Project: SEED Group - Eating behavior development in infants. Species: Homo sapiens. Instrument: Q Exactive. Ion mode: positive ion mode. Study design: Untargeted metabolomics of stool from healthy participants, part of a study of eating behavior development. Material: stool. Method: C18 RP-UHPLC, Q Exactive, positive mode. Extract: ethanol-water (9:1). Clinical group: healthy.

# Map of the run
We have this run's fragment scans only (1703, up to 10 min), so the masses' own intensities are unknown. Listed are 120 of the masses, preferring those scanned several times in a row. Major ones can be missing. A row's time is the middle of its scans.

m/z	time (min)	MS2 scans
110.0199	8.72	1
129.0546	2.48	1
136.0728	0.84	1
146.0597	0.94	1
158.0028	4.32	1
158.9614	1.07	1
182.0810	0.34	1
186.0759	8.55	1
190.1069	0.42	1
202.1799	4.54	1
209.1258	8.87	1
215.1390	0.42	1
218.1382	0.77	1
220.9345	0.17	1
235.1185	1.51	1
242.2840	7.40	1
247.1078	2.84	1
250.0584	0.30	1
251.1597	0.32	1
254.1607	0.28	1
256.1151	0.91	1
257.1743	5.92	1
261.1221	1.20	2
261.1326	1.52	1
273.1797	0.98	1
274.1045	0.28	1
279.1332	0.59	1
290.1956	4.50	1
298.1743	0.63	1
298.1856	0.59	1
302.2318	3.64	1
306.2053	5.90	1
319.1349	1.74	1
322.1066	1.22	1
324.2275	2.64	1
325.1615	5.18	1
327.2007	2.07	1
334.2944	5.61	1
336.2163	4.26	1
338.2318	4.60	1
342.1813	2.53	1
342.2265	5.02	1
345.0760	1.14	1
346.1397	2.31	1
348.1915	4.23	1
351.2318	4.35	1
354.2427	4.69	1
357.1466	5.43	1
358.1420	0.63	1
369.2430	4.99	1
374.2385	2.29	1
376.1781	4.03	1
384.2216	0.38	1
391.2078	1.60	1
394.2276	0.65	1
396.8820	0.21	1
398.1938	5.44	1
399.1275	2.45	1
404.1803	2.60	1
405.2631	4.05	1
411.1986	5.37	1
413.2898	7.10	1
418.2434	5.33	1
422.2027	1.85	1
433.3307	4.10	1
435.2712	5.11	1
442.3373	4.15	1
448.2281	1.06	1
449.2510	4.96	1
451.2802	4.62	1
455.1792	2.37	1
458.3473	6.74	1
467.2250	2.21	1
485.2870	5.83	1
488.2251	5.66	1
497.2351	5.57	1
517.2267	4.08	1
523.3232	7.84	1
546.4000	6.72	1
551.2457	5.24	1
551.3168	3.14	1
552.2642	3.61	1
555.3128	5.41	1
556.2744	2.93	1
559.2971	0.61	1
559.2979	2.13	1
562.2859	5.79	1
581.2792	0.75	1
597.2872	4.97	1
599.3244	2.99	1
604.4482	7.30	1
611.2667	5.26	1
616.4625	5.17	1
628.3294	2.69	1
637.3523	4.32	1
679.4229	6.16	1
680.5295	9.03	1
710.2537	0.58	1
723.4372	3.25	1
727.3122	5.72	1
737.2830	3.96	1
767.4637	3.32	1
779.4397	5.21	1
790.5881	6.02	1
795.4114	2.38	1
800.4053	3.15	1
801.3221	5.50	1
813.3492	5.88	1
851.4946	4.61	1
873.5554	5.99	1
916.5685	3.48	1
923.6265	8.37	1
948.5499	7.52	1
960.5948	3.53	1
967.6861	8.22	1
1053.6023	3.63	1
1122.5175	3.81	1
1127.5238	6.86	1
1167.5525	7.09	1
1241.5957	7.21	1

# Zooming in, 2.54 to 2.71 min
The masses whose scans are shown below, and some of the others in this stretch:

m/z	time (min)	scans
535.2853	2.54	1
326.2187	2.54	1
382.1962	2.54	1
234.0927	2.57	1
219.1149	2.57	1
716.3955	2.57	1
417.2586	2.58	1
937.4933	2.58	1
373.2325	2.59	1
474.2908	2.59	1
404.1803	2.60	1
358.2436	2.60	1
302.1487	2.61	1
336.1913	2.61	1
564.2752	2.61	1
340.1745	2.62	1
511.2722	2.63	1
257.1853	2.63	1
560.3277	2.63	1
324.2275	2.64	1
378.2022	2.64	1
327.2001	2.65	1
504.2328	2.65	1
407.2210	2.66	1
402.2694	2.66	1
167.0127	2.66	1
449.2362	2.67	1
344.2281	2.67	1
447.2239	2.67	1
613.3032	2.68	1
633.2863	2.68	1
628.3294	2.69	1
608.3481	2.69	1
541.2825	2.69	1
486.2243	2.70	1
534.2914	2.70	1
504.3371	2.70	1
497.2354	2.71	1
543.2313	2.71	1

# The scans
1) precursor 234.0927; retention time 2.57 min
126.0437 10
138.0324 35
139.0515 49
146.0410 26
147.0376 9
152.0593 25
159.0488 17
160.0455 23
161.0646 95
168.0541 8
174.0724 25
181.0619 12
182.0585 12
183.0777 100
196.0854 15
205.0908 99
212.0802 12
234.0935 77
Precursor loses C2H4O2 to 174.0724.

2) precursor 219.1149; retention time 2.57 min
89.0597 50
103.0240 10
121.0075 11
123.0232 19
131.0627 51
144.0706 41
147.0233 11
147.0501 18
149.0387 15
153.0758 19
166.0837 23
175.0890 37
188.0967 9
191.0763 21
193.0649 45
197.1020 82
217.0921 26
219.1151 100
By mass alone: 89.0597 C4H9O2+.

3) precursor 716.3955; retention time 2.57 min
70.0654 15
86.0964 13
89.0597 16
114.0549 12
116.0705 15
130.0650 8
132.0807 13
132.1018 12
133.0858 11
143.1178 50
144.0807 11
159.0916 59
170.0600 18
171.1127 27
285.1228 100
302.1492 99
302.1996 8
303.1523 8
By mass alone: 171.1127 C8H15N2O2+, 159.0916 C10H11N2+, 144.0807 C10H10N+, 143.1178 C7H15N2O+, 132.1018 C6H14NO2+, 132.0807 C9H10N+, 130.0650 C9H8N+, 116.0705 C5H10NO2+, 114.0549 C5H8NO2+, 89.0597 C4H9O2+, 86.0964 C5H12N+, 70.0654 C4H8N+.

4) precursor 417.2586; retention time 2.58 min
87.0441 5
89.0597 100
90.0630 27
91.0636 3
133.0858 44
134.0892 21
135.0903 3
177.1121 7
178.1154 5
Tentative formulas, best first: C20H37N2O7+ 0.26. By mass alone: 89.0597 C4H9O2+, 87.0441 C4H7O2+.

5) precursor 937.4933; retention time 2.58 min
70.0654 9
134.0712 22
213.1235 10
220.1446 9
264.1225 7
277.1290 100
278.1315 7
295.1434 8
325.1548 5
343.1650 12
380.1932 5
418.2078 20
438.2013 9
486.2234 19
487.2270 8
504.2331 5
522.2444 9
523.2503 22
By mass alone: 134.0712 C7H8N3+, 70.0654 C4H8N+.

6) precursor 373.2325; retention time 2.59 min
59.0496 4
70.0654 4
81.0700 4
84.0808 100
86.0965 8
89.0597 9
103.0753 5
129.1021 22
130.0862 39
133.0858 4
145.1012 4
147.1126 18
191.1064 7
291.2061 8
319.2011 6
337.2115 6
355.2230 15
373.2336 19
Ion C18H33N2O6+, likely [M+H]+ of C18H32N2O6; structure open. Confidence 0.95.
Peak formulas, by exact mass:
  373.2336: precursor
  355.2230: C18H31N2O5+ (loss of H2O)
  337.2115: C18H29N2O4+ (loss of 2 H2O)
  319.2011: C18H27N2O3+ (loss of 3 H2O)
  291.2061: C17H27N2O2+
  191.1064: C12H15O2+
  147.1126: C6H15N2O2+
  130.0862: C6H12NO2+
  129.1021: C6H13N2O+
  103.0753: C5H11O2+
  89.0597: C4H9O2+
  86.0965: C5H12N+
  84.0808: C5H10N+
  81.0700: C6H9+
  59.0496: C3H7O+

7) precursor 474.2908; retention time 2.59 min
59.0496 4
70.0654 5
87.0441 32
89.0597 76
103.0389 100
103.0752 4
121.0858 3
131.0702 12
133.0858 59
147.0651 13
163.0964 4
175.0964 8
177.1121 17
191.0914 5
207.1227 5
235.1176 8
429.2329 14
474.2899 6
Ion C20H44NO11+, likely [M+NH4]+ of C20H40O11; structure open. Confidence 0.98.
Peak formulas, by exact mass:
  474.2899: precursor
  429.2329: C18H37O11+ (loss of C2H7N)
  235.1176: C10H19O6+
  207.1227: C9H19O5+
  191.0914: C8H15O5+
  177.1121: C8H17O4+
  175.0964: C8H15O4+
  147.0651: C6H11O4+
  131.0702: C6H11O3+
  103.0389: C4H7O3+
  89.0597: C4H9O2+
  87.0441: C4H7O2+
Ranked candidates for C20H40O11 [M+NH4]+:
  CCOC(=O)COCCOCCOCCOCCOCCOCCOCCOCCO (in silico), p=0.19
  other, p=0.81

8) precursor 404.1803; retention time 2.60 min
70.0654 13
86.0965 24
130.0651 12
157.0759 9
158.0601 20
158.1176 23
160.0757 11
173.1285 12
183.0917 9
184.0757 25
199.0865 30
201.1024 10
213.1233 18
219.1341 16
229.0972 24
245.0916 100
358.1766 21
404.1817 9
Ion C20H26N3O6+, likely [M+H]+ of C20H25N3O6; structure open. Confidence 0.81.
Peak formulas, by exact mass:
  404.1817: precursor
  358.1766: C19H24N3O4+ (loss of CH2O2)
  245.0916: C13H13N2O3+ (loss of C7H13NO3)
  229.0972: C13H13N2O2+ (loss of C7H13NO4)
  219.1341: C9H19N2O4+ (loss of C11H7NO2)
  213.1233: C10H17N2O3+ (loss of C10H9NO3)
  201.1024: C12H13N2O+
  199.0865: C12H11N2O+
  184.0757: C12H10NO+
  183.0917: C12H11N2+
  173.1285: C8H17N2O2+
  160.0757: C10H10NO+
  158.1176: C8H16NO2+
  158.0601: C10H8NO+
  157.0759: C10H9N2+
  130.0651: C9H8N+
  86.0965: C5H12N+
  70.0654: C4H8N+

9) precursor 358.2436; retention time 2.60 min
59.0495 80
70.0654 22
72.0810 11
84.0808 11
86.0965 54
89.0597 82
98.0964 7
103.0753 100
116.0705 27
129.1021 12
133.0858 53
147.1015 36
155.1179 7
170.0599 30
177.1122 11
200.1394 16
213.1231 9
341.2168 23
Ion formula C15H36NO8+; adduct and structure open. Confidence 1.00. Class: Organooxygen compounds.
Peak formulas, by exact mass:
  341.2168: C15H33O8+ (loss of NH3)
  177.1122: C8H17O4+
  147.1015: C7H15O3+
  103.0753: C5H11O2+
  89.0597: C4H9O2+
  59.0495: C3H7O+

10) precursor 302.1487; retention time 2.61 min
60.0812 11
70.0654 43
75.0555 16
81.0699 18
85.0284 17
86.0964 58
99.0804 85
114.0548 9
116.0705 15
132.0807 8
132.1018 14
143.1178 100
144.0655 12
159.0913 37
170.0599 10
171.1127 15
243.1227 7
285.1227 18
Tentatively trp-pro, NC(Cc1c[nH]c2ccccc12)C(=O)N1CCCC1C(=O)O or a related isomer (C16H19N3O3, [M+H]+). This scan alone may not settle the call. Confidence 0.63.
Peak formulas, by exact mass:
  285.1227: C16H17N2O3+ (loss of NH3)
  171.1127: C8H15N2O2+ (loss of C8H5NO)
  170.0599: C11H8NO+ (loss of C5H12N2O2)
  159.0913: C10H11N2+ (loss of C6H9NO3)
  144.0655: C6H10NO3+ (loss of C10H10N2)
  143.1178: C7H15N2O+ (loss of C9H5NO2)
  132.1018: C6H14NO2+ (loss of C10H6N2O)
  132.0807: C9H10N+ (loss of C7H10N2O3)
  116.0705: C5H10NO2+ (loss of C11H10N2O)
  114.0548: C5H8NO2+ (loss of C11H12N2O)
  99.0804: C6H11O+
  86.0964: C5H12N+
  85.0284: C4H5O2+
  81.0699: C6H9+
  75.0555: C2H7N2O+
  70.0654: C4H8N+
  60.0812: C3H10N+

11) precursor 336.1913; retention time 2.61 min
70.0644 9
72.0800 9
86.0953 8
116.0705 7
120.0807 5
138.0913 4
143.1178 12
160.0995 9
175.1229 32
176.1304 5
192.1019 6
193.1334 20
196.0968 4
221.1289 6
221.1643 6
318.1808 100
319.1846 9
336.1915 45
Tentative composition C17H26N3O4+. Confidence 0.65.
Peak formulas, by exact mass:
  336.1915: precursor
  318.1808: C17H24N3O3+ (loss of H2O)
  221.1643: C13H21N2O+ (loss of C4H5NO3)
  221.1289: C12H17N2O2+ (loss of C5H9NO2)
  196.0968: C10H14NO3+ (loss of C7H12N2O)
  193.1334: C11H17N2O+ (loss of C6H9NO3)
  192.1019: C11H14NO2+ (loss of C6H12N2O2)
  175.1229: C11H15N2+ (loss of C6H11NO4)
  143.1178: C7H15N2O+ (loss of C10H11NO3)
  138.0913: C8H12NO+ (loss of C9H14N2O3)
  120.0807: C8H10N+
  116.0705: C5H10NO2+
  72.0800: C4H10N+
  70.0644: C4H8N+

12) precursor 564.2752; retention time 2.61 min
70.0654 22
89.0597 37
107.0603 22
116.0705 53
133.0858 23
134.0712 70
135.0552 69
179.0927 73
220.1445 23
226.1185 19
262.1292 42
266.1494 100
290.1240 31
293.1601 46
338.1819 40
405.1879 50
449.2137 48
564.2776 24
By mass alone: 134.0712 C7H8N3+, 116.0705 C5H10NO2+, 107.0603 C6H7N2+, 89.0597 C4H9O2+, 70.0654 C4H8N+.

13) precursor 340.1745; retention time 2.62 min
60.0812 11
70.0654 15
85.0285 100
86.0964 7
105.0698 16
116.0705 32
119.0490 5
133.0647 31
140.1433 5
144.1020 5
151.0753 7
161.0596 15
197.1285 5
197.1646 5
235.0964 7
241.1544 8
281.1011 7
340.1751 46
Tentatively the lipid CAR 10:4;O2 (C17H25NO6, [M+H]+). Confidence 0.59.
Peak formulas, by exact mass:
  340.1751: precursor
  281.1011: C14H17O6+ (loss of C3H9N)
  235.0964: C13H15O4+ (loss of C4H11NO2)
  161.0596: C10H9O2+ (loss of C7H17NO4)
  151.0753: C9H11O2+ (loss of C8H15NO4)
  144.1020: C7H14NO2+ (loss of C10H12O4)
  140.1433: C9H18N+
  133.0647: C9H9O+
  119.0490: C8H7O+
  116.0705: C5H10NO2+
  105.0698: C8H9+
  86.0964: C5H12N+
  85.0285: C4H5O2+
  70.0654: C4H8N+
  60.0812: C3H10N+

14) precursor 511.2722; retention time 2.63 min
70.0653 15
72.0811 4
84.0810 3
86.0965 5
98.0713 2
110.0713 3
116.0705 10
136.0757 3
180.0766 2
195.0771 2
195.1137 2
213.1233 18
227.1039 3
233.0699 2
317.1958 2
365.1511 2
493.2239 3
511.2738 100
By mass alone: 136.0757 C8H10NO+, 116.0705 C5H10NO2+, 110.0713 C5H8N3+, 98.0713 C4H8N3+, 86.0965 C5H12N+, 84.0810 C5H10N+, 72.0811 C4H10N+, 70.0653 C4H8N+.

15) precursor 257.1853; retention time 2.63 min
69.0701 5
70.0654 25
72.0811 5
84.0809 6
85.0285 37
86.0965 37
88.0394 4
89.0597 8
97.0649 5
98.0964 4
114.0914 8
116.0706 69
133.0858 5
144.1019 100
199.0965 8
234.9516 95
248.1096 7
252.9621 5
By mass alone: 144.1019 C7H14NO2+, 116.0706 C5H10NO2+, 114.0914 C6H12NO+, 89.0597 C4H9O2+, 86.0965 C5H12N+, 85.0285 C4H5O2+, 84.0809 C5H10N+, 70.0654 C4H8N+.

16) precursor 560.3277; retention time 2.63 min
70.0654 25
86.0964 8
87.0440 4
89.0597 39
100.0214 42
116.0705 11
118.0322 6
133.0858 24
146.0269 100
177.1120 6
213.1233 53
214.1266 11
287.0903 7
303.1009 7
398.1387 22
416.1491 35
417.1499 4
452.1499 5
Tentative composition C24H50NO13+. This scan alone may not settle the call. Much of the strong signal is not assigned to this ion.

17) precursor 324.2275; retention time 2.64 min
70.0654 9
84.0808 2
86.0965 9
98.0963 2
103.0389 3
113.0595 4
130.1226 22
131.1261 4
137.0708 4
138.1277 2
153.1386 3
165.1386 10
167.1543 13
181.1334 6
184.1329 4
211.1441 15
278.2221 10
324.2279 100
Ion formula C17H30N3O3+; adduct and structure open. Confidence 0.96.
Peak formulas, by exact mass:
  324.2279: precursor
  278.2221: C16H28N3O+ (loss of CH2O2)
  211.1441: C11H19N2O2+ (loss of C6H11NO)
  184.1329: C10H18NO2+ (loss of C7H12N2O)
  181.1334: C10H17N2O+ (loss of C7H13NO2)
  167.1543: C10H19N2+ (loss of C7H11NO3)
  165.1386: C10H17N2+ (loss of C7H13NO3)
  153.1386: C9H17N2+ (loss of C8H13NO3)
  138.1277: C9H16N+ (loss of C8H14N2O3)
  137.0708: C7H9N2O+ (loss of C10H21NO2)
  130.1226: C7H16NO+ (loss of C10H14N2O2)
  113.0595: C6H9O2+
  103.0389: C4H7O3+
  98.0963: C6H12N+
  86.0965: C5H12N+
  84.0808: C5H10N+
  70.0654: C4H8N+

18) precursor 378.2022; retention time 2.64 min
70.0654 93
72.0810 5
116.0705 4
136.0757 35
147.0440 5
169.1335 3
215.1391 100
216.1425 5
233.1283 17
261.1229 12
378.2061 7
Tentatively Tyr-Pro-Val, CC(C)C(NC(=O)C1CCCN1C(=O)C(N)Cc1ccc(O)cc1)C(=O)O or a related isomer (C19H27N3O5, [M+H]+). Confidence 0.70. Class: Carboxylic acids and derivatives.
Peak formulas, by exact mass:
  378.2061: precursor
  261.1229: C14H17N2O3+ (loss of C5H11NO2)
  233.1283: C13H17N2O2+ (loss of C6H11NO3)
  215.1391: C10H19N2O3+ (loss of C9H9NO2)
  147.0440: C9H7O2+
  136.0757: C8H10NO+
  116.0705: C5H10NO2+
  72.0810: C4H10N+
  70.0654: C4H8N+

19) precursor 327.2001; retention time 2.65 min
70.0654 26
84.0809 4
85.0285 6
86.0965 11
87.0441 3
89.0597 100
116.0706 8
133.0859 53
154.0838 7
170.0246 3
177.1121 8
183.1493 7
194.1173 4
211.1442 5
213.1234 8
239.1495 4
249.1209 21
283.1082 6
By mass alone: 116.0706 C5H10NO2+, 89.0597 C4H9O2+, 86.0965 C5H12N+, 85.0285 C4H5O2+, 70.0654 C4H8N+.

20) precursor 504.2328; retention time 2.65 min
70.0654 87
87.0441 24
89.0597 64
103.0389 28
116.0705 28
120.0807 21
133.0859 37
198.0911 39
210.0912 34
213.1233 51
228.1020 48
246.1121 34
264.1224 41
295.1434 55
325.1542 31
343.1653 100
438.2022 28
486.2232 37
Tentative composition C25H34N3O8+. This ion alone may not settle the call. Confidence 0.53.
Peak formulas, by exact mass:
  486.2232: C25H32N3O7+ (loss of H2O)
  438.2022: C24H28N3O5+
  343.1653: C19H23N2O4+ (loss of C6H11NO4)
  325.1542: C19H21N2O3+ (loss of C6H13NO5)
  295.1434: C18H19N2O2+
  264.1224: C14H18NO4+
  246.1121: C14H16NO3+
  228.1020: C14H14NO2+
  213.1233: C10H17N2O3+
  210.0912: C14H12NO+
  198.0911: C13H12NO+
  120.0807: C8H10N+
  116.0705: C5H10NO2+
  103.0389: C4H7O3+
  89.0597: C4H9O2+
  87.0441: C4H7O2+
  70.0654: C4H8N+

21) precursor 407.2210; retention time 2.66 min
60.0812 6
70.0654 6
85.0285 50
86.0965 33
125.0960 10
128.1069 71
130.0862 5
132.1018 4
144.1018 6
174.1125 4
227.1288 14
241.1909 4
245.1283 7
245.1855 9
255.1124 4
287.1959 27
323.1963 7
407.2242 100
Tentative formulas, best first: C18H35N2O6S+ 0.12. By mass alone: 174.1125 C8H16NO3+, 144.1018 C7H14NO2+, 132.1018 C6H14NO2+, 130.0862 C6H12NO2+, 128.1069 C7H14NO+, 125.0960 C8H13O+, 86.0965 C5H12N+, 85.0285 C4H5O2+, 70.0654 C4H8N+, 60.0812 C3H10N+.

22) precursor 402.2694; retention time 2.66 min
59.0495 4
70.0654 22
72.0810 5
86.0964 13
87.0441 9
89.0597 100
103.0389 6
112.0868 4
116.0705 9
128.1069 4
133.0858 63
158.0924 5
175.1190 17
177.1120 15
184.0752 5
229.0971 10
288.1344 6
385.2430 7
Ion formula C17H40NO9+; adduct and structure open. Confidence 0.99. Class: Organooxygen compounds.
Peak formulas, by exact mass:
  385.2430: C17H37O9+ (loss of NH3)
  177.1120: C8H17O4+
  103.0389: C4H7O3+
  89.0597: C4H9O2+
  87.0441: C4H7O2+
  59.0495: C3H7O+

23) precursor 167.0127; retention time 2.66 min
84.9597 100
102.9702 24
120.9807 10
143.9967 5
Likely inorganic or metal-containing ion. Confidence 0.80.

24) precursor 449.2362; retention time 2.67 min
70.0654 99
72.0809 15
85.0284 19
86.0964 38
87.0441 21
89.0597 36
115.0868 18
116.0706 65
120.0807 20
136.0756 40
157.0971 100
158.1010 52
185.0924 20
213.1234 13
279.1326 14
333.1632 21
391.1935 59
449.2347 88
By mass alone: 157.0971 C7H13N2O2+, 136.0756 C8H10NO+, 120.0807 C8H10N+, 116.0706 C5H10NO2+, 115.0868 C5H11N2O+, 89.0597 C4H9O2+, 87.0441 C4H7O2+, 86.0964 C5H12N+, 85.0284 C4H5O2+, 72.0809 C4H10N+, 70.0654 C4H8N+.

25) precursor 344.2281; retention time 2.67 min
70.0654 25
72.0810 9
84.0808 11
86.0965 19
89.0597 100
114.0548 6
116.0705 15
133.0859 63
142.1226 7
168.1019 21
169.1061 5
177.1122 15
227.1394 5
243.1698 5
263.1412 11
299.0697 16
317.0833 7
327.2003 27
Ion formula C14H34NO8+; adduct and structure open. Confidence 1.00. Class: Organooxygen compounds.
Peak formulas, by exact mass:
  327.2003: C14H31O8+ (loss of NH3)
  177.1122: C8H17O4+
  168.1019: C9H14NO2+
  89.0597: C4H9O2+

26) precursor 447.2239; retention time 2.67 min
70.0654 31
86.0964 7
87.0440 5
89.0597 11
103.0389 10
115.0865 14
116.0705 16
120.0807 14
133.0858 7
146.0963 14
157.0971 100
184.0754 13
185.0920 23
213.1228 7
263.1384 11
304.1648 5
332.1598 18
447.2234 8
Ion C22H31N4O6+, likely [M+H]+ of C22H30N4O6; structure open. Confidence 0.73.
Peak formulas, by exact mass:
  447.2234: precursor
  332.1598: C17H22N3O4+ (loss of C5H9NO2)
  304.1648: C16H22N3O3+ (loss of C6H9NO3)
  263.1384: C14H19N2O3+ (loss of C8H12N2O3)
  213.1228: C10H17N2O3+
  185.0920: C8H13N2O3+
  184.0754: C12H10NO+
  157.0971: C7H13N2O2+
  146.0963: C10H12N+
  120.0807: C8H10N+
  116.0705: C5H10NO2+
  115.0865: C5H11N2O+
  103.0389: C4H7O3+
  87.0440: C4H7O2+
  86.0964: C5H12N+
  70.0654: C4H8N+
Ranked candidates for C22H30N4O6 [M+H]+:
  NC(CO)C(=O)N1CCCC1C(=O)NC(Cc1ccccc1)C(=O)N1CCCC1C(=O)O (in silico), p=0.10
  O=C(NC(CO)C(=O)NC(Cc1ccccc1)C(=O)N1CCCC1C(=O)O)C1CCCN1 (in silico), p=0.03
  other, p=0.87

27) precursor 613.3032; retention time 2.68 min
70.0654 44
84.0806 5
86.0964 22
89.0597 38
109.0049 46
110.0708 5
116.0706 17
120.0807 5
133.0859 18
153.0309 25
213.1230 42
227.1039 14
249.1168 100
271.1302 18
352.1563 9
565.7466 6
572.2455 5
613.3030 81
Tentative composition C35H41N4O6+. This scan alone may not settle the call.

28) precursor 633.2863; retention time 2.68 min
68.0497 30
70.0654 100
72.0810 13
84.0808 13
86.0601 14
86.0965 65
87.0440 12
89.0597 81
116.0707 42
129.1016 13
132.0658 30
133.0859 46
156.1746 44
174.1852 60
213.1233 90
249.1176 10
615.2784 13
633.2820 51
Tentative formulas, best first: C28H45N2O14+ 0.80. If C28H45N2O14+: assigned ions: 213.1233 C10H17N2O3+, 174.1852 C10H24NO+, 156.1746 C10H22N+, 132.0658 C5H10NO3+, 129.1016 C6H13N2O+, 116.0707 C5H10NO2+, 89.0597 C4H9O2+, 87.0440 C4H7O2+, 86.0965 C5H12N+, 86.0601 C4H8NO+, 84.0808 C5H10N+, 72.0810 C4H10N+, 70.0654 C4H8N+, 68.0497 C4H6N+.

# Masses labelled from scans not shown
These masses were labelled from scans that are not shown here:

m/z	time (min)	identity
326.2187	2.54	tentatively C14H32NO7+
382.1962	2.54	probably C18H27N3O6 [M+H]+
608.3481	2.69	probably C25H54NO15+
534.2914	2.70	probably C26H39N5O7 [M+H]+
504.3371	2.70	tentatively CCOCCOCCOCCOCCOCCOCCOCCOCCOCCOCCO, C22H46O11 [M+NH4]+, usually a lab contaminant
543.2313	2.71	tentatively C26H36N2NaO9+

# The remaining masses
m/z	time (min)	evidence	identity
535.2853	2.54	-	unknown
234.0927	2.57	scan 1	unknown
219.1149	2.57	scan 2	unknown
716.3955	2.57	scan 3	unknown
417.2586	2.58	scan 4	unknown
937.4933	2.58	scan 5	unknown
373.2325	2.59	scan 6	probably C18H32N2O6 [M+H]+
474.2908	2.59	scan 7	probably C20H40O11 [M+NH4]+
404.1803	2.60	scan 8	probably C20H25N3O6 [M+H]+
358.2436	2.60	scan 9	C15H36NO8+, in a PEG-type series, so probably a contaminant
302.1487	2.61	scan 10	tentatively trp-pro or an isomer, C16H19N3O3 [M+H]+
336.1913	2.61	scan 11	tentatively C17H26N3O4+
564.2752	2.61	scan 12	unknown
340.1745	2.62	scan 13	tentatively CAR 10:4;O2, C17H25NO6 [M+H]+
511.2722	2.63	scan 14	unknown
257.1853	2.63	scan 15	unknown
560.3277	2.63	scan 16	tentatively C24H50NO13+ (the spectrum may be mixed)
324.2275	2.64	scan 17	C17H30N3O3+
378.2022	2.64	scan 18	tentatively Tyr-Pro-Val or an isomer, C19H27N3O5 [M+H]+
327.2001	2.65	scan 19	unknown
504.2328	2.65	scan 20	tentatively C25H34N3O8+
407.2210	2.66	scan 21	unknown
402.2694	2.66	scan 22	C17H40NO9+, in a PEG-type series, so probably a contaminant
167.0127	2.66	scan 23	probably an inorganic or metal-containing ion
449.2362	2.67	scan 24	unknown
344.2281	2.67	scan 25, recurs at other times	C14H34NO8+ (perhaps background, or a peak's tail)
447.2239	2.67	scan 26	probably C22H30N4O6 [M+H]+
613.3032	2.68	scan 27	tentatively C35H41N4O6+
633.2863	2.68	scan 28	unknown
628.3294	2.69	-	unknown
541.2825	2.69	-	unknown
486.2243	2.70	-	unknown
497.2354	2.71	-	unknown